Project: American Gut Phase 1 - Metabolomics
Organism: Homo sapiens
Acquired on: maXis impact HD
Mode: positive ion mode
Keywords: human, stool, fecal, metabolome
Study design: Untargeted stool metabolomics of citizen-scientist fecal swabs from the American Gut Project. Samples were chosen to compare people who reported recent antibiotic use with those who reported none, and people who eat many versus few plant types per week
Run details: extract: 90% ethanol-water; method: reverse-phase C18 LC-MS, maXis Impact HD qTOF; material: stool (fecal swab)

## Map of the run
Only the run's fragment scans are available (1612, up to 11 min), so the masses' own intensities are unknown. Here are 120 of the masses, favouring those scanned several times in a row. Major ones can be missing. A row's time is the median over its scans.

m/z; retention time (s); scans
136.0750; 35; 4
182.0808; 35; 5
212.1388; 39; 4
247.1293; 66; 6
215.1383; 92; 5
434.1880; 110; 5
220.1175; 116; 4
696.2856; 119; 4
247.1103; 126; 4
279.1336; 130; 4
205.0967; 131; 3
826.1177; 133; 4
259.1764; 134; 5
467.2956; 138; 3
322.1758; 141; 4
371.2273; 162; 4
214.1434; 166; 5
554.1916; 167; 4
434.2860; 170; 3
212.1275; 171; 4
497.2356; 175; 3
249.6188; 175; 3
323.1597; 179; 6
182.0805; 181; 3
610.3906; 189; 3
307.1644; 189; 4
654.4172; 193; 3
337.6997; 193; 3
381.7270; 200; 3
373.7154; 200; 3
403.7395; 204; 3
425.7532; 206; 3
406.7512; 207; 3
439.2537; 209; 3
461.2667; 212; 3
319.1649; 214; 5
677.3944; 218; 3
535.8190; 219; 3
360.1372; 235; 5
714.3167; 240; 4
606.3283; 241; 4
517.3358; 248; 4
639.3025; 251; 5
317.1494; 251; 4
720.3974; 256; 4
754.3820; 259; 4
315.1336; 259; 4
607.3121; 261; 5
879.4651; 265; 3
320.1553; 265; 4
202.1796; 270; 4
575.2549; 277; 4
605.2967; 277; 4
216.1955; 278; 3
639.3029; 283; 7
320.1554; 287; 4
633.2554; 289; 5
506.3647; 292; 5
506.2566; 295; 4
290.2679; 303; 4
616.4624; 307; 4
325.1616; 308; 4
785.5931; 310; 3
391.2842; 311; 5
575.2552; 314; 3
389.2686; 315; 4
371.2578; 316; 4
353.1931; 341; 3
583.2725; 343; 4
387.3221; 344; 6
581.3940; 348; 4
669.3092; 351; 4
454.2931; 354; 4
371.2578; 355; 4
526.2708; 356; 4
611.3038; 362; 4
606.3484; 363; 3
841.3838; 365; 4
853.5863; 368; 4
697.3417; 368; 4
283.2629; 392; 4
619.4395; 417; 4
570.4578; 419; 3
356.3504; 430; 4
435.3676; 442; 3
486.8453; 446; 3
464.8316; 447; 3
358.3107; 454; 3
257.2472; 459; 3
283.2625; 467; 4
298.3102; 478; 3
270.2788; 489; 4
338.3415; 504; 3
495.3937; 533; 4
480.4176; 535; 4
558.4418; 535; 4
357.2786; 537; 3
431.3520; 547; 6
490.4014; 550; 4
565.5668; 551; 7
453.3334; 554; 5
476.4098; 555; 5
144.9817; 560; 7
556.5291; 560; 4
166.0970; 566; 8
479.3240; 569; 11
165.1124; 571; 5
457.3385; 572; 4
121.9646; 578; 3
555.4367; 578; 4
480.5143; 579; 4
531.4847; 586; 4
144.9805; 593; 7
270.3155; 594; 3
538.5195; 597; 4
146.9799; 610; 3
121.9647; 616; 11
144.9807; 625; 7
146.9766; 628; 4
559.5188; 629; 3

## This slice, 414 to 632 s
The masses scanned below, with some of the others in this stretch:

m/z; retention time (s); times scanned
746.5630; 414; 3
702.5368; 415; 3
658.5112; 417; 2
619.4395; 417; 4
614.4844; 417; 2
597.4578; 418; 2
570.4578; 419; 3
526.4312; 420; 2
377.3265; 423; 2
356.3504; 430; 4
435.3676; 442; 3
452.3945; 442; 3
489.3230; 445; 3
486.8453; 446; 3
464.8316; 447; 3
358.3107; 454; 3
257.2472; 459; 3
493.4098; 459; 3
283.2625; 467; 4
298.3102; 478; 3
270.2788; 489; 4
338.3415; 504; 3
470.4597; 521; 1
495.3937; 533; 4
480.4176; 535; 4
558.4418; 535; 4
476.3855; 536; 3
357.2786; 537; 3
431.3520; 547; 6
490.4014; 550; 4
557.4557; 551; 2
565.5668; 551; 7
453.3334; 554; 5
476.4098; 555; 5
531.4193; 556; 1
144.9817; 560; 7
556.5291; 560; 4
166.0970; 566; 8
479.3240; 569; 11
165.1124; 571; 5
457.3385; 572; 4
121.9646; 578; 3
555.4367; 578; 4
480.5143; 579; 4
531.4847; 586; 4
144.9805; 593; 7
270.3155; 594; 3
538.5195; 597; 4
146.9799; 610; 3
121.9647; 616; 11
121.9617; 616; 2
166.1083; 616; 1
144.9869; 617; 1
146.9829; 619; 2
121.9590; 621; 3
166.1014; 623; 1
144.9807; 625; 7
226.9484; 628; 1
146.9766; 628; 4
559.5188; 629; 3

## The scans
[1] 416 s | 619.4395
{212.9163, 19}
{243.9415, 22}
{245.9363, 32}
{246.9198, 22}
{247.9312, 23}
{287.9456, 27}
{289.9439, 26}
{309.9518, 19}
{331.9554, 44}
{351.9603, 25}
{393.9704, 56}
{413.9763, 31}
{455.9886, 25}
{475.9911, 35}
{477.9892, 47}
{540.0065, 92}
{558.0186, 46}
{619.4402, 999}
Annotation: Ion formula probably C31H64NaO10+. This ion alone may not settle the call.

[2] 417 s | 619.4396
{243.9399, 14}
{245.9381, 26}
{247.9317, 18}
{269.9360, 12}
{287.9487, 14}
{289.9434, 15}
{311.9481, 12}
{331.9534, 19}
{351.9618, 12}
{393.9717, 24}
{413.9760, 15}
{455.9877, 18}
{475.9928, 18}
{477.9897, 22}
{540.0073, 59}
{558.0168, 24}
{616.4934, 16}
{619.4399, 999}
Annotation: Ion formula probably C31H64NaO10+. This ion alone may not settle the call.

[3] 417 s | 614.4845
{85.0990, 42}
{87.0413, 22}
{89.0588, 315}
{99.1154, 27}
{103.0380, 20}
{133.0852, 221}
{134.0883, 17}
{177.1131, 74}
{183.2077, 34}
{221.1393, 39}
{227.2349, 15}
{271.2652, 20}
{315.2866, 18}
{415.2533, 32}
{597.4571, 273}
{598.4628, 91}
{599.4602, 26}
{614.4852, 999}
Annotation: Ion C31H68NO10+, likely [M+NH4]+ of C31H64O10; structure open. This scan alone may not settle the call. Estimated probability 0.76.
Structure candidates for C31H64O10 [M+NH4]+, most likely first: CCCCCCCCCCCCCOCCOCCOCCOCCOCCOCCOCCOCCOCCO 0.35; CC(C)CCCCCCCCCCOCCOCCOCCOCCOCCOCCOCCOCCOCCO 0.03; something else 0.62
Assigned peaks: 614.4852 C31H68NO10+ (precursor); 597.4571 C31H65O10+ (loss of NH3); 415.2533 C18H39O10+; 221.1393 C10H21O5+; 133.0852 C6H13O3+; 103.0380 C4H7O3+; 89.0588 C4H9O2+

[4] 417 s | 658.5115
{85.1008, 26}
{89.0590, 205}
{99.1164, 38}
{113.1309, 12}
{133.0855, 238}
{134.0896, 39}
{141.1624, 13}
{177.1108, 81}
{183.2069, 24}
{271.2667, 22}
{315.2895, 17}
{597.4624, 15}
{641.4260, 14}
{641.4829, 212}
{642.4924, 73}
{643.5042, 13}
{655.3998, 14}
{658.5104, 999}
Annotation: [M+NH4]+ of C33H68O11; a weak lead is C13-Alcohol-10-ethoxylate, CCCCCCCCCCCCCOCCOCCOCCOCCOCCOCCOCCOCCOCCOCCO or something close to it. Estimated probability 0.52.
Structure candidates for C33H68O11 [M+NH4]+, most likely first: C13-Alcohol-10-ethoxylate, CCCCCCCCCCCCCOCCOCCOCCOCCOCCOCCOCCOCCOCCOCCO 0.40; CC(C)CCCCCCCCCCOCCOCCOCCOCCOCCOCCOCCOCCOCCOCCO 0.07; something else 0.53
Assigned peaks: 658.5104 C33H72NO11+ (precursor); 641.4829 C33H69O11+ (loss of NH3); 315.2895 C19H39O3+; 133.0855 C6H13O3+; 99.1164 C7H15+; 89.0590 C4H9O2+; 85.1008 C6H13+

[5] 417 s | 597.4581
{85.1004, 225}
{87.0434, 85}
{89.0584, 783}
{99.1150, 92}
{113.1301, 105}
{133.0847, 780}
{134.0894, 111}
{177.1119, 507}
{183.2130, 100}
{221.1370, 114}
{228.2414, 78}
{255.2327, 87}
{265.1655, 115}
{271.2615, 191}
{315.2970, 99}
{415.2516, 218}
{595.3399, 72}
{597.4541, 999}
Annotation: Comes out with scan 3, and together they fit one molecule, C31H64O10, as [M+NH4]+ there and [M+H]+ here. The ion is then C31H65O10+.
Structure candidates for C31H64O10 [M+H]+, most likely first: CCCCCCCCCCCCCOCCOCCOCCOCCOCCOCCOCCOCCOCCO 0.26; CC(C)CCCCCCCCCCOCCOCCOCCOCCOCCOCCOCCOCCOCCO 0.04; CCCCCCCCCCC(C)COCCOCCOCCOCCOCCOCCOCCOCCOCCO 0.03; something else 0.67
Assigned peaks: 597.4541 C31H65O10+ (precursor); 415.2516 C18H39O10+; 271.2615 C17H35O2+; 265.1655 C12H25O6+; 255.2327 C16H31O2+; 221.1370 C10H21O5+; 133.0847 C6H13O3+; 87.0434 C4H7O2+; 85.1004 C6H13+

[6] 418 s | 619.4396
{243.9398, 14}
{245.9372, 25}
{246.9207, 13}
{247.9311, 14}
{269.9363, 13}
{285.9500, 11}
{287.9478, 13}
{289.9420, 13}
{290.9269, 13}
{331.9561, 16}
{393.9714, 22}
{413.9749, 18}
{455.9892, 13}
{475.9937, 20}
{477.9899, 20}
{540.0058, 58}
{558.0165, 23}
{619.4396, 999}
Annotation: Comes out with scan 3, and the two masses fit one molecule, C31H64O10, as [M+NH4]+ there and [M+Na]+ here. That would make the ion C31H64NaO10+.

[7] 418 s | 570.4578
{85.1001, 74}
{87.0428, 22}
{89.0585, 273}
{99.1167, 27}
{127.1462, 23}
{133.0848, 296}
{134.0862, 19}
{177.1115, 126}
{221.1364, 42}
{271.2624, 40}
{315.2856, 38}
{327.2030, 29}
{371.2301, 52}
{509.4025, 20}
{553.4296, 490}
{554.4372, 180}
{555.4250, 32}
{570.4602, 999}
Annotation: Ion formula probably C29H64NO9+. This scan alone may not settle the call. Estimated probability 0.73.
Assigned peaks: 570.4602 C29H64NO9+ (precursor); 553.4296 C29H61O9+ (loss of NH3); 509.4025 C27H57O8+ (loss of C2H7NO); 271.2624 C17H35O2+; 133.0848 C6H13O3+; 99.1167 C7H15+; 85.1001 C6H13+

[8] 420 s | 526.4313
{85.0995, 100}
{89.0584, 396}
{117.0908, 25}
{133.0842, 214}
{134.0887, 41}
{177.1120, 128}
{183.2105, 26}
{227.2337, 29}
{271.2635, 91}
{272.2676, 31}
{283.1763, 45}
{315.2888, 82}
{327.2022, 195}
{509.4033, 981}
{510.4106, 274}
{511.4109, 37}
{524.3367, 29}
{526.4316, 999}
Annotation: Ion formula probably C27H60NO8+. This ion alone may not settle the call. Estimated probability 0.87.
Assigned peaks: 526.4316 C27H60NO8+ (precursor); 509.4033 C27H57O8+ (loss of NH3); 327.2022 C14H31O8+; 283.1763 C12H27O7+; 271.2635 C17H35O2+

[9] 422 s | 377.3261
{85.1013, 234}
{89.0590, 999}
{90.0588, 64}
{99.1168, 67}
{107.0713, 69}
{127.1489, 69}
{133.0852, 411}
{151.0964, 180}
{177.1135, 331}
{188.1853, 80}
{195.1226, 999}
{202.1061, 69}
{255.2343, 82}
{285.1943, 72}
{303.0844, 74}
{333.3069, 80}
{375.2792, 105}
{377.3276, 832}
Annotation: Ion C21H45O5+, likely [M+H]+ of C21H44O5; structure open. Estimated probability 0.96. Likely class: Organooxygen compounds.
Structure candidates for C21H44O5 [M+H]+, most likely first: 2-[2-[2-(2-tridecoxyethoxy)ethoxy]ethoxy]ethanol, CCCCCCCCCCCCCOCCOCCOCCOCCO 0.43; 2-[2-[2-[2-(11-methyldodecoxy)ethoxy]ethoxy]ethoxy]ethanol, CC(C)CCCCCCCCCCOCCOCCOCCOCCO 0.05; something else 0.52
Assigned peaks: 377.3276 C21H45O5+ (precursor); 195.1226 C8H19O5+; 151.0964 C6H15O4+; 99.1168 C7H15+; 85.1013 C6H13+

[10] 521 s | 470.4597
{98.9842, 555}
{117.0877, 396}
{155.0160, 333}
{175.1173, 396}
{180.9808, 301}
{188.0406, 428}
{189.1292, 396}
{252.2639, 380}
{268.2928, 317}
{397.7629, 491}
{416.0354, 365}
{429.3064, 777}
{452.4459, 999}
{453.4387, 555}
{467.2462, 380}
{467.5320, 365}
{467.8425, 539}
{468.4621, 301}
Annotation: Ion formula probably C29H60NO3+. This scan alone may not settle the call. Much of the strong signal is not assigned to this ion.

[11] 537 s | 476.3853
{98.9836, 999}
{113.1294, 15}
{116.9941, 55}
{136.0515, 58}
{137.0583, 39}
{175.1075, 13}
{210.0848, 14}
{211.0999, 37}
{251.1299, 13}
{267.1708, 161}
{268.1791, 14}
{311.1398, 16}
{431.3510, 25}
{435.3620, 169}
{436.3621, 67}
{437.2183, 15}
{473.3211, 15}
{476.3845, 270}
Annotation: The ion is C26H55NO4P+. Estimated probability 0.97.
Assigned peaks: 476.3845 C26H55NO4P+ (precursor); 267.1708 C12H28O4P+; 98.9836 H4O4P+

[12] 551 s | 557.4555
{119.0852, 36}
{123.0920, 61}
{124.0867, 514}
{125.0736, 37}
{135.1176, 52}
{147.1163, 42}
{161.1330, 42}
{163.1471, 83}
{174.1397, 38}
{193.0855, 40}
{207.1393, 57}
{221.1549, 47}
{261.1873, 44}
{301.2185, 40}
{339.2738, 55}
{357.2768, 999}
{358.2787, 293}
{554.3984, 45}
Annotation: The ion is C36H61O4+. Estimated probability 0.92.
Assigned peaks: 357.2768 C24H37O2+; 193.0855 C11H13O3+; 163.1471 C12H19+; 161.1330 C12H17+; 147.1163 C11H15+

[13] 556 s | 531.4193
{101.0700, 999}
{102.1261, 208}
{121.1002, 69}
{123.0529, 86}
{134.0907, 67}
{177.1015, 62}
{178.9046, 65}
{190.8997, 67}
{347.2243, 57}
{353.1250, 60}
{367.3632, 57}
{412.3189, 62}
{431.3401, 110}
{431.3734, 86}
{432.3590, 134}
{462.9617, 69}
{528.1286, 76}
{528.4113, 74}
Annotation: By mass alone: 121.1002 C9H13+, 101.0700 C4H9N2O+.

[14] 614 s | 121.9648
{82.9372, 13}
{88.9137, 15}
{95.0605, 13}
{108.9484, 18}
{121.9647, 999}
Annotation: Likely inorganic or metal-containing ion. Estimated probability 0.65.

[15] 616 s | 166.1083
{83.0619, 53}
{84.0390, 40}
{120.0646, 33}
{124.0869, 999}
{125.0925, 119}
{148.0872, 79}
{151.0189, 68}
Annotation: Ion C7H12N5+, likely [M+H]+ of C7H11N5; structure open. This scan alone may not settle the call. Estimated probability 0.74.
Structure candidates for C7H11N5 [M+H]+, most likely first: 2-(4,6-dimethylpyrimidin-2-yl)guanidine, Cc1cc(C)nc(N=C(N)N)n1 0.15; 2-(2,6-dimethylpyrimidin-4-yl)guanidine, Cc1cc(N=C(N)N)nc(C)n1 0.06; something else 0.79
Assigned peaks: 124.0869 C6H10N3+ (loss of CH2N2)

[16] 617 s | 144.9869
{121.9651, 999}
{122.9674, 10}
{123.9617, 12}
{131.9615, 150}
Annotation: Likely inorganic or metal-containing ion. Estimated probability 0.80.

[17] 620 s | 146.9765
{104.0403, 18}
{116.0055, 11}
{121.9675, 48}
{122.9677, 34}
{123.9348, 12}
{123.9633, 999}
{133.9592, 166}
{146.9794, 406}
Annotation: Likely inorganic or metal-containing ion. Estimated probability 0.80.

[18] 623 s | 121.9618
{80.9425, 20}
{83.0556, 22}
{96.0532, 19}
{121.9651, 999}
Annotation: Likely inorganic or metal-containing ion. This scan alone may not settle the call. Estimated probability 0.61.

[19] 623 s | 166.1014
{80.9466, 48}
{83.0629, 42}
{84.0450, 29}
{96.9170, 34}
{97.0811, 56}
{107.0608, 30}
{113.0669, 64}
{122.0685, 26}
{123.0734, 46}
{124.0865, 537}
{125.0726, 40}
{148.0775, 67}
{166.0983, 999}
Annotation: No annotation.

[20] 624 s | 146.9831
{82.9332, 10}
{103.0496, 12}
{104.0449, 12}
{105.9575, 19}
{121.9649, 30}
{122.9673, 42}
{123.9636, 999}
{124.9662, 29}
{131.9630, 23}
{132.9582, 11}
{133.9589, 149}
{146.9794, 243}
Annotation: Likely inorganic or metal-containing ion. Estimated probability 0.80.

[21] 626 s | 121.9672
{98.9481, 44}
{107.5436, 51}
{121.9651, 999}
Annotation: Likely inorganic or metal-containing ion. This scan alone may not settle the call. Estimated probability 0.73.

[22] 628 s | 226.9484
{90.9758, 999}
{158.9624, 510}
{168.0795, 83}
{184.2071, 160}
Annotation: Likely salt cluster ion. This scan alone may not settle the call. Estimated probability 0.78.

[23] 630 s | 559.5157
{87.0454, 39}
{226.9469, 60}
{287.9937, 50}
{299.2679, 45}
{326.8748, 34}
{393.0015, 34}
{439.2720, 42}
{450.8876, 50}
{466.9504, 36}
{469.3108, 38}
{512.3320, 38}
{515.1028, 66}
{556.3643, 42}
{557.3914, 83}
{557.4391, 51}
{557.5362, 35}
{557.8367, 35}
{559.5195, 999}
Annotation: The ion is C34H68N2NaO2+. This ion alone may not settle the call.

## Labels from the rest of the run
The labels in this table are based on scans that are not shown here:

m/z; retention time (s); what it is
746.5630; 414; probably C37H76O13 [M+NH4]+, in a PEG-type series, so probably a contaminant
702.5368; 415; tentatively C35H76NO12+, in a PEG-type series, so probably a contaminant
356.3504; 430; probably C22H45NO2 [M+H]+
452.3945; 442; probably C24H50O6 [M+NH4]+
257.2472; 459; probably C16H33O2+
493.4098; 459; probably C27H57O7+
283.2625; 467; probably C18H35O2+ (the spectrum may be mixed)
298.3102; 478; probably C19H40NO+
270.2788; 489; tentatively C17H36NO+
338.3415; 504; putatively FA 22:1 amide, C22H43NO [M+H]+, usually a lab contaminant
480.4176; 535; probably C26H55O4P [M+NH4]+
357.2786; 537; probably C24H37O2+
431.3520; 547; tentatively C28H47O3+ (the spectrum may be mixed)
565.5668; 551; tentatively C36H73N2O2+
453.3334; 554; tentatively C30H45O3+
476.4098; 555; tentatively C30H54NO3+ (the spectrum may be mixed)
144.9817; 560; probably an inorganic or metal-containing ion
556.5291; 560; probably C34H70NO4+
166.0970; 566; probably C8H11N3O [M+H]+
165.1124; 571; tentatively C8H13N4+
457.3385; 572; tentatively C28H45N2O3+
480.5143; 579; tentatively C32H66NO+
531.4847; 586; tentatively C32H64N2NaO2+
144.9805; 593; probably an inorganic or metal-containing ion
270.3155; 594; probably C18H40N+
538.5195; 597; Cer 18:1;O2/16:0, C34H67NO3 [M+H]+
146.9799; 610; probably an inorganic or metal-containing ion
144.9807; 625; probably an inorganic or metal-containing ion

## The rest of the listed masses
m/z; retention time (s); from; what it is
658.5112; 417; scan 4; tentatively C13-Alcohol-10-ethoxylate or an isomer, C33H68O11 [M+NH4]+, usually a lab contaminant
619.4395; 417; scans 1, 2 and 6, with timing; probably [M+Na]+ of the molecule that gives 597.4578 (C31H64O10)
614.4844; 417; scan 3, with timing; probably [M+NH4]+ of the molecule that gives 597.4578 (C31H64O10)
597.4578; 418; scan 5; probably C31H64O10 [M+H]+
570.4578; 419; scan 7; tentatively C29H64NO9+, in a PEG-type series, so probably a contaminant
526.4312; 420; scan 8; tentatively C27H60NO8+, in a PEG-type series, so probably a contaminant
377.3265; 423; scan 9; probably C21H44O5 [M+H]+
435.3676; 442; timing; probably [M+H]+ of the molecule that gives 452.3945 (C24H50O6)
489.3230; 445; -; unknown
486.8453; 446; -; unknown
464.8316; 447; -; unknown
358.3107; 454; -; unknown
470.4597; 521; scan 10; tentatively C29H60NO3+ (the spectrum may be mixed)
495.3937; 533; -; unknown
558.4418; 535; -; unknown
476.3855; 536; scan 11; C26H55NO4P+
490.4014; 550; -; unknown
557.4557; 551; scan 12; C36H61O4+
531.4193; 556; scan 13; unknown
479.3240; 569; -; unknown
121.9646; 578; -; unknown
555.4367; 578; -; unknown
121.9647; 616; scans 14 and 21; probably an inorganic or metal-containing ion
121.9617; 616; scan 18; probably an inorganic or metal-containing ion
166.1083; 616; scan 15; probably C7H11N5 [M+H]+
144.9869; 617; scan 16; probably an inorganic or metal-containing ion
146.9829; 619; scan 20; probably an inorganic or metal-containing ion
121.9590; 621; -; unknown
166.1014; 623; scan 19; unknown
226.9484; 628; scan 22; probably a salt cluster ion
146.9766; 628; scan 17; probably an inorganic or metal-containing ion
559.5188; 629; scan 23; probably C34H68N2NaO2+

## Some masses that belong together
- At 418 s, 3 masses probably come from one molecule, C31H64O10: 597.4578 [M+H]+, 619.4395 [M+Na]+ and 614.4844 [M+NH4]+.
- At 442 s, 2 masses probably come from one molecule, C24H50O6: 452.3945 [M+NH4]+ and 435.3676 [M+H]+.